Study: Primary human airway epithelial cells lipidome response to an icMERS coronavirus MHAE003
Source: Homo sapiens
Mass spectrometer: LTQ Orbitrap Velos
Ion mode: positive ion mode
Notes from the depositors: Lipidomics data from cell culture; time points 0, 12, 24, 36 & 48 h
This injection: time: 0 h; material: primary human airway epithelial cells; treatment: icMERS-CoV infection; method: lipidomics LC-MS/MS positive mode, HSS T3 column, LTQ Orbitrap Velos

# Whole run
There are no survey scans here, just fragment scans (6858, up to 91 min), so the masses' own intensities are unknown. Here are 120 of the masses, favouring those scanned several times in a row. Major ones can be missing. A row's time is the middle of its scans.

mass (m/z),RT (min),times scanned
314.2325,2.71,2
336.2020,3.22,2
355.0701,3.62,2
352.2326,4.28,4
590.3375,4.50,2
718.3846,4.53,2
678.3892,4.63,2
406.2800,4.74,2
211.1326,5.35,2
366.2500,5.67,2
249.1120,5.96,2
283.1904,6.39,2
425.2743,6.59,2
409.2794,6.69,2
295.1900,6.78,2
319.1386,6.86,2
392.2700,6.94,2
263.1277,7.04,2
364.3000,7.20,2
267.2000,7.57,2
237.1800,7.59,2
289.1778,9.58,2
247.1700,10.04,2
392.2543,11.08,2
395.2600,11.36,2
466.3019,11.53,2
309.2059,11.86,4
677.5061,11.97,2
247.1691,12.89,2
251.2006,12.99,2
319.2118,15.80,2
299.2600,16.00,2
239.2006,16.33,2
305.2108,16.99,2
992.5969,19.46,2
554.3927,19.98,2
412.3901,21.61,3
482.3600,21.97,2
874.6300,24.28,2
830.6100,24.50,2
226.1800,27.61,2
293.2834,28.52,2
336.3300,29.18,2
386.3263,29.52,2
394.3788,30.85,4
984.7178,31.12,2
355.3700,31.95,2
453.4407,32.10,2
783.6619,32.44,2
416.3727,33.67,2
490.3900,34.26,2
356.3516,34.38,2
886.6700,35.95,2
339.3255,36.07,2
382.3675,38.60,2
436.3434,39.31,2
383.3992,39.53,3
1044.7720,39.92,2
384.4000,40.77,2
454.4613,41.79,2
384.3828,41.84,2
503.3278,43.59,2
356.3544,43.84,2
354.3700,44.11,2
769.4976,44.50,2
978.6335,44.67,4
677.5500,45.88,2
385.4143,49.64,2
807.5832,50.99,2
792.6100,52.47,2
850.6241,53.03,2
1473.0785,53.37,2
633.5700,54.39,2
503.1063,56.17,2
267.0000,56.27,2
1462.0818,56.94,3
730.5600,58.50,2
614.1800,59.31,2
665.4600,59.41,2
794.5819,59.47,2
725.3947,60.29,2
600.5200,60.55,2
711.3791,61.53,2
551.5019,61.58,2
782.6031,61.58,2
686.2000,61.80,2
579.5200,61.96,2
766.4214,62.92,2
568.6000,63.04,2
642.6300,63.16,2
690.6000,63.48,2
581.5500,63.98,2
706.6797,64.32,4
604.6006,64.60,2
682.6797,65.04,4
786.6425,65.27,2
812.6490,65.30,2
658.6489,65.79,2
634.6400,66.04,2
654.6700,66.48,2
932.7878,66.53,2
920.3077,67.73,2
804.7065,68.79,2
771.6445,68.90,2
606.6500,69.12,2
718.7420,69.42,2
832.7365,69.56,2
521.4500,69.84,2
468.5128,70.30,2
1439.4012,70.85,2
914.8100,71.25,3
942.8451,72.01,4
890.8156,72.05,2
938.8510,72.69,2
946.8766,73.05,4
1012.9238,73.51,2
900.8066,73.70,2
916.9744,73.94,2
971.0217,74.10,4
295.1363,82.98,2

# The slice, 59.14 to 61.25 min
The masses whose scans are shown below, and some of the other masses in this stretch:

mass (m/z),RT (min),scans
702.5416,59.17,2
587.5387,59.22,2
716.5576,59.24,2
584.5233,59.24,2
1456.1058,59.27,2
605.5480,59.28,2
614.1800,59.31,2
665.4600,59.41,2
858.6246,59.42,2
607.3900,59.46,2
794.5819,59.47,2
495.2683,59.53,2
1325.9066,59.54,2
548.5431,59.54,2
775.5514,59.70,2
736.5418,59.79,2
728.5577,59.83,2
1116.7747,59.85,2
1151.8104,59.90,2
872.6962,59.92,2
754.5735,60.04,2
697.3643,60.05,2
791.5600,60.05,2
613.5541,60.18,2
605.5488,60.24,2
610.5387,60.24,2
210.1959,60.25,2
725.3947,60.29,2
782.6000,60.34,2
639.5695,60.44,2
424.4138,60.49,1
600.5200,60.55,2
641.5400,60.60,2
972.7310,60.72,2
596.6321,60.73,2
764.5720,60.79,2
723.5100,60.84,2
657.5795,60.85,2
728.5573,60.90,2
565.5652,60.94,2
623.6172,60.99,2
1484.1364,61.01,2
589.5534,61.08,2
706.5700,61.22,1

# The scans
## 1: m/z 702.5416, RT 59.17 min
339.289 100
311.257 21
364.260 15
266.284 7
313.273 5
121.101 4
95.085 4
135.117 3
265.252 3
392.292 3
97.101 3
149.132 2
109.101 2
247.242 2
Likely formula C39H76NO7P ([M+H]+, ion C39H77NO7P+). Estimated probability 0.99.
Assigned peaks: 266.284 = C18H36N+; 311.257 = C19H35O3+; 313.273 = C19H37O3+; 339.289 = C21H39O3+; 364.260 = C18H39NO4P+

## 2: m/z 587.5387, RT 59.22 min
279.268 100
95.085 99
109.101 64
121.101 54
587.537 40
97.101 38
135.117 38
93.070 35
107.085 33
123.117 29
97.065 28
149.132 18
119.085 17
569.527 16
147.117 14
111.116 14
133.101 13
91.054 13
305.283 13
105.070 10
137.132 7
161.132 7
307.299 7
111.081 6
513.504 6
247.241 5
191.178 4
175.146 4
Tentative composition C39H71O3+. Estimated probability 0.53.
Assigned peaks: 91.054 = C7H7+; 93.070 = C7H9+; 95.085 = C7H11+; 97.065 = C6H9O+; 97.101 = C7H13+; 105.070 = C8H9+; 107.085 = C8H11+; 109.101 = C8H13+; 111.081 = C7H11O+; 111.116 = C8H15+; 119.085 = C9H11+; 121.101 = C9H13+; 123.117 = C9H15+; 133.101 = C10H13+; 135.117 = C10H15+; 137.132 = C10H17+; 147.117 = C11H15+; 149.132 = C11H17+; 161.132 = C12H17+; 247.241 = C18H31+; 279.268 = C19H35O+; 305.283 = C21H37O+; 307.299 = C21H39O+; 513.504 = C36H65O+ (loss of C3H6O2); 569.527 = C39H69O2+ (loss of H2O); 587.537 = precursor

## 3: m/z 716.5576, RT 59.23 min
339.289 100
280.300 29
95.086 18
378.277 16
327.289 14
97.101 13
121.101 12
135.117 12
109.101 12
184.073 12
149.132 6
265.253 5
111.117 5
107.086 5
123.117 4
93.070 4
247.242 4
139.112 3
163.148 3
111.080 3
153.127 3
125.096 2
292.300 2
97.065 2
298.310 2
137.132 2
Composition C40H79NO7P+; not identified further. Estimated probability 1.00. Class: Glycerophospholipids.
Assigned peaks: 93.070 = C7H9+; 95.086 = C7H11+; 97.101 = C7H13+; 107.086 = C8H11+; 109.101 = C8H13+; 111.117 = C8H15+; 121.101 = C9H13+; 123.117 = C9H15+; 135.117 = C10H15+; 149.132 = C11H17+; 184.073 = C5H15NO4P+; 265.253 = C18H33O+; 280.300 = C19H38N+; 327.289 = C20H39O3+; 339.289 = C21H39O3+

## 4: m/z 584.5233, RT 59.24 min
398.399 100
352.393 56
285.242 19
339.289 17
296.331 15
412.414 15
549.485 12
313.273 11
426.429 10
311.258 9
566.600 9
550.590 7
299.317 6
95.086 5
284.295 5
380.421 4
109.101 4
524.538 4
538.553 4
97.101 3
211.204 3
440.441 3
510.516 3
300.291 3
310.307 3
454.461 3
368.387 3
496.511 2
Composition C35H70NO5+; not identified further. Estimated probability 0.99.
Assigned peaks: 95.086 = C7H11+; 109.101 = C8H13+; 284.295 = C18H38NO+; 285.242 = C17H33O3+; 296.331 = C20H42N+; 311.258 = C19H35O3+; 313.273 = C19H37O3+; 339.289 = C21H39O3+; 352.393 = C24H50N+; 398.399 = C25H52NO2+ (loss of C10H18O3); 412.414 = C26H54NO2+ (loss of C9H16O3); 426.429 = C27H56NO2+ (loss of C8H14O3); 549.485 = C35H65O4+ (loss of H2O + NH3)

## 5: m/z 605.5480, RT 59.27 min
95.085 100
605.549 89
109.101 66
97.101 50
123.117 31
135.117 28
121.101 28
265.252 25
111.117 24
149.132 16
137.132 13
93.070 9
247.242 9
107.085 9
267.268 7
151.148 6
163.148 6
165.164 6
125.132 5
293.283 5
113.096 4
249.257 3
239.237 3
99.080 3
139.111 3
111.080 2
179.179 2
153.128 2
Likely formula C39H74O5 ([M+H-H2O]+, ion C39H73O4+). Estimated probability 0.95.
Assigned peaks: 93.070 = C7H9+; 95.085 = C7H11+; 97.101 = C7H13+; 107.085 = C8H11+; 109.101 = C8H13+; 111.117 = C8H15+; 121.101 = C9H13+; 123.117 = C9H15+; 125.132 = C9H17+; 135.117 = C10H15+; 137.132 = C10H17+; 149.132 = C11H17+; 151.148 = C11H19+; 163.148 = C12H19+; 165.164 = C12H21+; 247.242 = C18H31+; 265.252 = C18H33O+; 267.268 = C18H35O+; 293.283 = C20H37O+; 605.549 = precursor

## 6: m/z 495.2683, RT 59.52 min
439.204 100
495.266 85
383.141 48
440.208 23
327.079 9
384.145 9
Composition C30H40O4P+; not identified further. Estimated probability 1.00.
Assigned peaks: 327.079 = C18H16O4P+ (loss of C12H24); 383.141 = C22H24O4P+ (loss of C8H16); 439.204 = C26H32O4P+ (loss of C4H8); 495.266 = precursor

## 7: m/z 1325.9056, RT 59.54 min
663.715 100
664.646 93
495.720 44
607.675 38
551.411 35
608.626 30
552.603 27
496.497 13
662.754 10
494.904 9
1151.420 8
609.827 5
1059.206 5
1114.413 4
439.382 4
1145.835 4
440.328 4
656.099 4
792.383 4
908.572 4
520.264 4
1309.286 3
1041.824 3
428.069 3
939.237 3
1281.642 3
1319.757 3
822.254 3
Tentative composition C84H127O8P2+. Another ion of the same compound would help confirm this. Some main peaks are unassigned, so the spectrum may be mixed.

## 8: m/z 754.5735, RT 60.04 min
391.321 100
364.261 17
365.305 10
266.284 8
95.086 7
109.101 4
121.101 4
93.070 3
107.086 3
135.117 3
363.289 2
Composition C43H81NO7P+; not identified further. Estimated probability 1.00.
Assigned peaks: 95.086 = C7H11+; 109.101 = C8H13+; 266.284 = C18H36N+; 364.261 = C18H39NO4P+; 365.305 = C23H41O3+; 391.321 = C25H43O3+

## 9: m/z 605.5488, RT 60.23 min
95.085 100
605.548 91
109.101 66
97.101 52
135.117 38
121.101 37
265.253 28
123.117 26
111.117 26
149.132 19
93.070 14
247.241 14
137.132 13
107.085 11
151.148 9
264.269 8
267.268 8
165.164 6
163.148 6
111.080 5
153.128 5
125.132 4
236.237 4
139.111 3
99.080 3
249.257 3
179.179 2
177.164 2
Likely formula C39H74O5 ([M+H-H2O]+, ion C39H73O4+). Estimated probability 0.95.
Assigned peaks: 93.070 = C7H9+; 95.085 = C7H11+; 97.101 = C7H13+; 107.085 = C8H11+; 109.101 = C8H13+; 111.080 = C7H11O+; 111.117 = C8H15+; 121.101 = C9H13+; 123.117 = C9H15+; 125.132 = C9H17+; 135.117 = C10H15+; 137.132 = C10H17+; 149.132 = C11H17+; 151.148 = C11H19+; 153.128 = C10H17O+; 163.148 = C12H19+; 165.164 = C12H21+; 247.241 = C18H31+; 265.253 = C18H33O+; 267.268 = C18H35O+; 605.548 = precursor

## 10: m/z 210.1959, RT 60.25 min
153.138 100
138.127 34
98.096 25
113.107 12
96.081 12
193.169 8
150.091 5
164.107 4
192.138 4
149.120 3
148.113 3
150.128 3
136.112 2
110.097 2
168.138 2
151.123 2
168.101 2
Likely formula C12H23N3 ([M+H]+, ion C12H24N3+). Estimated probability 0.85.
Assigned peaks: 96.081 = C6H10N+ (loss of C6H14N2); 98.096 = C6H12N+ (loss of C6H12N2); 113.107 = C6H13N2+ (loss of C6H11N); 138.127 = C9H16N+ (loss of C3H8N2); 153.138 = C9H17N2+ (loss of C3H7N); 193.169 = C12H21N2+ (loss of NH3)

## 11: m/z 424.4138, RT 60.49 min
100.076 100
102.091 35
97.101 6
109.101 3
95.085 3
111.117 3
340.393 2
Likely formula C27H53NO2 ([M+H]+, ion C27H54NO2+). Estimated probability 0.76.
Assigned peaks: 97.101 = C7H13+; 100.076 = C5H10NO+; 102.091 = C5H12NO+

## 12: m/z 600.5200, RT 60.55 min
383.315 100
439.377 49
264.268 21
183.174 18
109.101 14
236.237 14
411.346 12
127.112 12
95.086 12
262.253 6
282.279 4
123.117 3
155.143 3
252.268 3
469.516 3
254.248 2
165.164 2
Composition C35H70NO6+; not identified further. Estimated probability 1.00.
Assigned peaks: 95.086 = C7H11+; 109.101 = C8H13+; 127.112 = C8H15O+; 183.174 = C12H23O+; 236.237 = C16H30N+; 262.253 = C18H32N+; 264.268 = C18H34N+; 383.315 = C23H43O4+; 411.346 = C25H47O4+ (loss of C10H23NO2); 439.377 = C27H51O4+ (loss of C8H19NO2)

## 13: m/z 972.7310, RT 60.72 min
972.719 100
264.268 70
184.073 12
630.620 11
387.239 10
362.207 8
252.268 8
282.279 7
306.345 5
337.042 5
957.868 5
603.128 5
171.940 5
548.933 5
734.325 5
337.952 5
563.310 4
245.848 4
Likely formula C54H101NO13 ([M+H]+, ion C54H102NO13+). Estimated probability 0.94.
Assigned peaks: 252.268 = C17H34N+; 264.268 = C18H34N+; 282.279 = C18H36NO+; 337.042 = C11H13O12+; 362.207 = C21H30O5+•; 387.239 = C20H35O7+; 630.620 = C42H80NO2+

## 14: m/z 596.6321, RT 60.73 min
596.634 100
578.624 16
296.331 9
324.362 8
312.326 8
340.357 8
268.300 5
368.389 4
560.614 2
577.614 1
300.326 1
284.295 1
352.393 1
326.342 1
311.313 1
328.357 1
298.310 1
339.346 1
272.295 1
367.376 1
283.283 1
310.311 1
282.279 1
Likely formula C39H81NO2 ([M+H]+, ion C39H82NO2+). Estimated probability 0.84.
Assigned peaks: 268.300 = C18H38N+; 284.295 = C18H38NO+; 296.331 = C20H42N+; 298.310 = C19H40NO+; 300.326 = C19H42NO+; 312.326 = C20H42NO+; 324.362 = C22H46N+; 326.342 = C21H44NO+; 328.357 = C21H46NO+; 340.357 = C22H46NO+; 352.393 = C24H50N+; 368.389 = C24H50NO+; 560.614 = C39H78N+ (loss of 2 H2O); 578.624 = C39H80NO+ (loss of H2O); 596.634 = precursor

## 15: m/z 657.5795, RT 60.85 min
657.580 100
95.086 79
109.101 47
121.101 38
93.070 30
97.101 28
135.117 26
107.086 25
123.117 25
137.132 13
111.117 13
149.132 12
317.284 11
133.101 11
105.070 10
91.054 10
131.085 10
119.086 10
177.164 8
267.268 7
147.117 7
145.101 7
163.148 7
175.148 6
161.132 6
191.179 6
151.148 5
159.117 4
Likely formula C43H78O5 ([M+H-H2O]+, ion C43H77O4+). Estimated probability 0.93. Class: Glycerolipids.
Assigned peaks: 91.054 = C7H7+; 93.070 = C7H9+; 95.086 = C7H11+; 97.101 = C7H13+; 105.070 = C8H9+; 107.086 = C8H11+; 109.101 = C8H13+; 111.117 = C8H15+; 119.086 = C9H11+; 121.101 = C9H13+; 123.117 = C9H15+; 131.085 = C10H11+; 133.101 = C10H13+; 135.117 = C10H15+; 137.132 = C10H17+; 145.101 = C11H13+; 147.117 = C11H15+; 149.132 = C11H17+; 151.148 = C11H19+; 159.117 = C12H15+; 161.132 = C12H17+; 163.148 = C12H19+; 175.148 = C13H19+; 177.164 = C13H21+; 191.179 = C14H23+; 267.268 = C18H35O+; 317.284 = C22H37O+; 657.580 = precursor

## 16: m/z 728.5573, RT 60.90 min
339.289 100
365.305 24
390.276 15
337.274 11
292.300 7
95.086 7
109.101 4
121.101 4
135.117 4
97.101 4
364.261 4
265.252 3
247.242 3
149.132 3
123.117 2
Likely formula C41H78NO7P ([M+H]+, ion C41H79NO7P+). Estimated probability 0.99. Class: Glycerophospholipids.
Assigned peaks: 95.086 = C7H11+; 109.101 = C8H13+; 121.101 = C9H13+; 135.117 = C10H15+; 292.300 = C20H38N+; 337.274 = C21H37O3+; 339.289 = C21H39O3+; 365.305 = C23H41O3+; 390.276 = C20H41NO4P+

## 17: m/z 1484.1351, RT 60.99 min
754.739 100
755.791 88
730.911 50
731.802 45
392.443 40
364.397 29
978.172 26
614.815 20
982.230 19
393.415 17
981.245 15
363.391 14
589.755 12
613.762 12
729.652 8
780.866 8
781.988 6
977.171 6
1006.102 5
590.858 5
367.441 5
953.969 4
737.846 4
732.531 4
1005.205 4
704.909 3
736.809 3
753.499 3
Tentative composition C84H161N2O14P2+. Another ion of the same compound would help confirm this. Some main peaks are unassigned, so the spectrum may be mixed.

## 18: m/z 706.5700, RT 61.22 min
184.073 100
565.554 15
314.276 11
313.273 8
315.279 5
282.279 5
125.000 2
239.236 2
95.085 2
Composition C39H81NO7P+; not identified further. Estimated probability 1.00. Class: Glycerophospholipids.
Assigned peaks: 184.073 = C5H15NO4P+; 282.279 = C18H36NO+; 313.273 = C19H37O3+; 565.554 = C37H73O3+ (loss of C2H8NO4P)

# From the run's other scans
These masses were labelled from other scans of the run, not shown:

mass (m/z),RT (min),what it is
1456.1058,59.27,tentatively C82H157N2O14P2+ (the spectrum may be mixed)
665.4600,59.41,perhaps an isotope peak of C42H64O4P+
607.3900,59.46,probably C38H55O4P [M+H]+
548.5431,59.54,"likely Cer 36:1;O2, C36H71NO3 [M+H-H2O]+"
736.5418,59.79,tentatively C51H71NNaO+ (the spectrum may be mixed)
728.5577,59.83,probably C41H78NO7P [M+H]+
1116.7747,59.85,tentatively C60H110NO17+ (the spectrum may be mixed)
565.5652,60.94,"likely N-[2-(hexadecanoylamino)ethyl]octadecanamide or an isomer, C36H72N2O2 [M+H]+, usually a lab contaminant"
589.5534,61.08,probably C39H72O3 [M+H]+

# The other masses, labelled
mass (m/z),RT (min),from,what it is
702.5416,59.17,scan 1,probably C39H76NO7P [M+H]+
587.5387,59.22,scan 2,tentatively C39H71O3+
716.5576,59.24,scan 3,C40H79NO7P+
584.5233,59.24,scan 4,C35H70NO5+
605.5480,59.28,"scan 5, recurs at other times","probably C39H74O5 [M+H-H2O]+ (perhaps background, or a peak's tail)"
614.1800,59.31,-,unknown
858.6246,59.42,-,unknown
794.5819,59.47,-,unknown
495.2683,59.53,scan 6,C30H40O4P+
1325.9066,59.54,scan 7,tentatively C84H127O8P2+ (the spectrum may be mixed)
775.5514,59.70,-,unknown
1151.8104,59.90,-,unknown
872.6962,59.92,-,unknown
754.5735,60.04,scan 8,C43H81NO7P+
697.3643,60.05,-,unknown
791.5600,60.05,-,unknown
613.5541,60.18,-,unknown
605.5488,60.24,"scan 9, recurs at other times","probably C39H74O5 [M+H-H2O]+ (perhaps background, or a peak's tail)"
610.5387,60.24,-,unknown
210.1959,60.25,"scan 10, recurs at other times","probably C12H23N3 [M+H]+ (perhaps background, or a peak's tail)"
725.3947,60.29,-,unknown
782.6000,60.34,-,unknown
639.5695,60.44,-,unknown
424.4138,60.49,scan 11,probably C27H53NO2 [M+H]+
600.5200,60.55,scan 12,C35H70NO6+
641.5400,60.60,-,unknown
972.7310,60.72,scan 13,probably C54H101NO13 [M+H]+
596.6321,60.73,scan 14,probably C39H81NO2 [M+H]+
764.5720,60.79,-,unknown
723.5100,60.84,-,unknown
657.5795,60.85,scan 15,probably C43H78O5 [M+H-H2O]+
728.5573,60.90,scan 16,probably C41H78NO7P [M+H]+
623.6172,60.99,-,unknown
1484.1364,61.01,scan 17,tentatively C84H161N2O14P2+ (the spectrum may be mixed)
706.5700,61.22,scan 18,C39H81NO7P+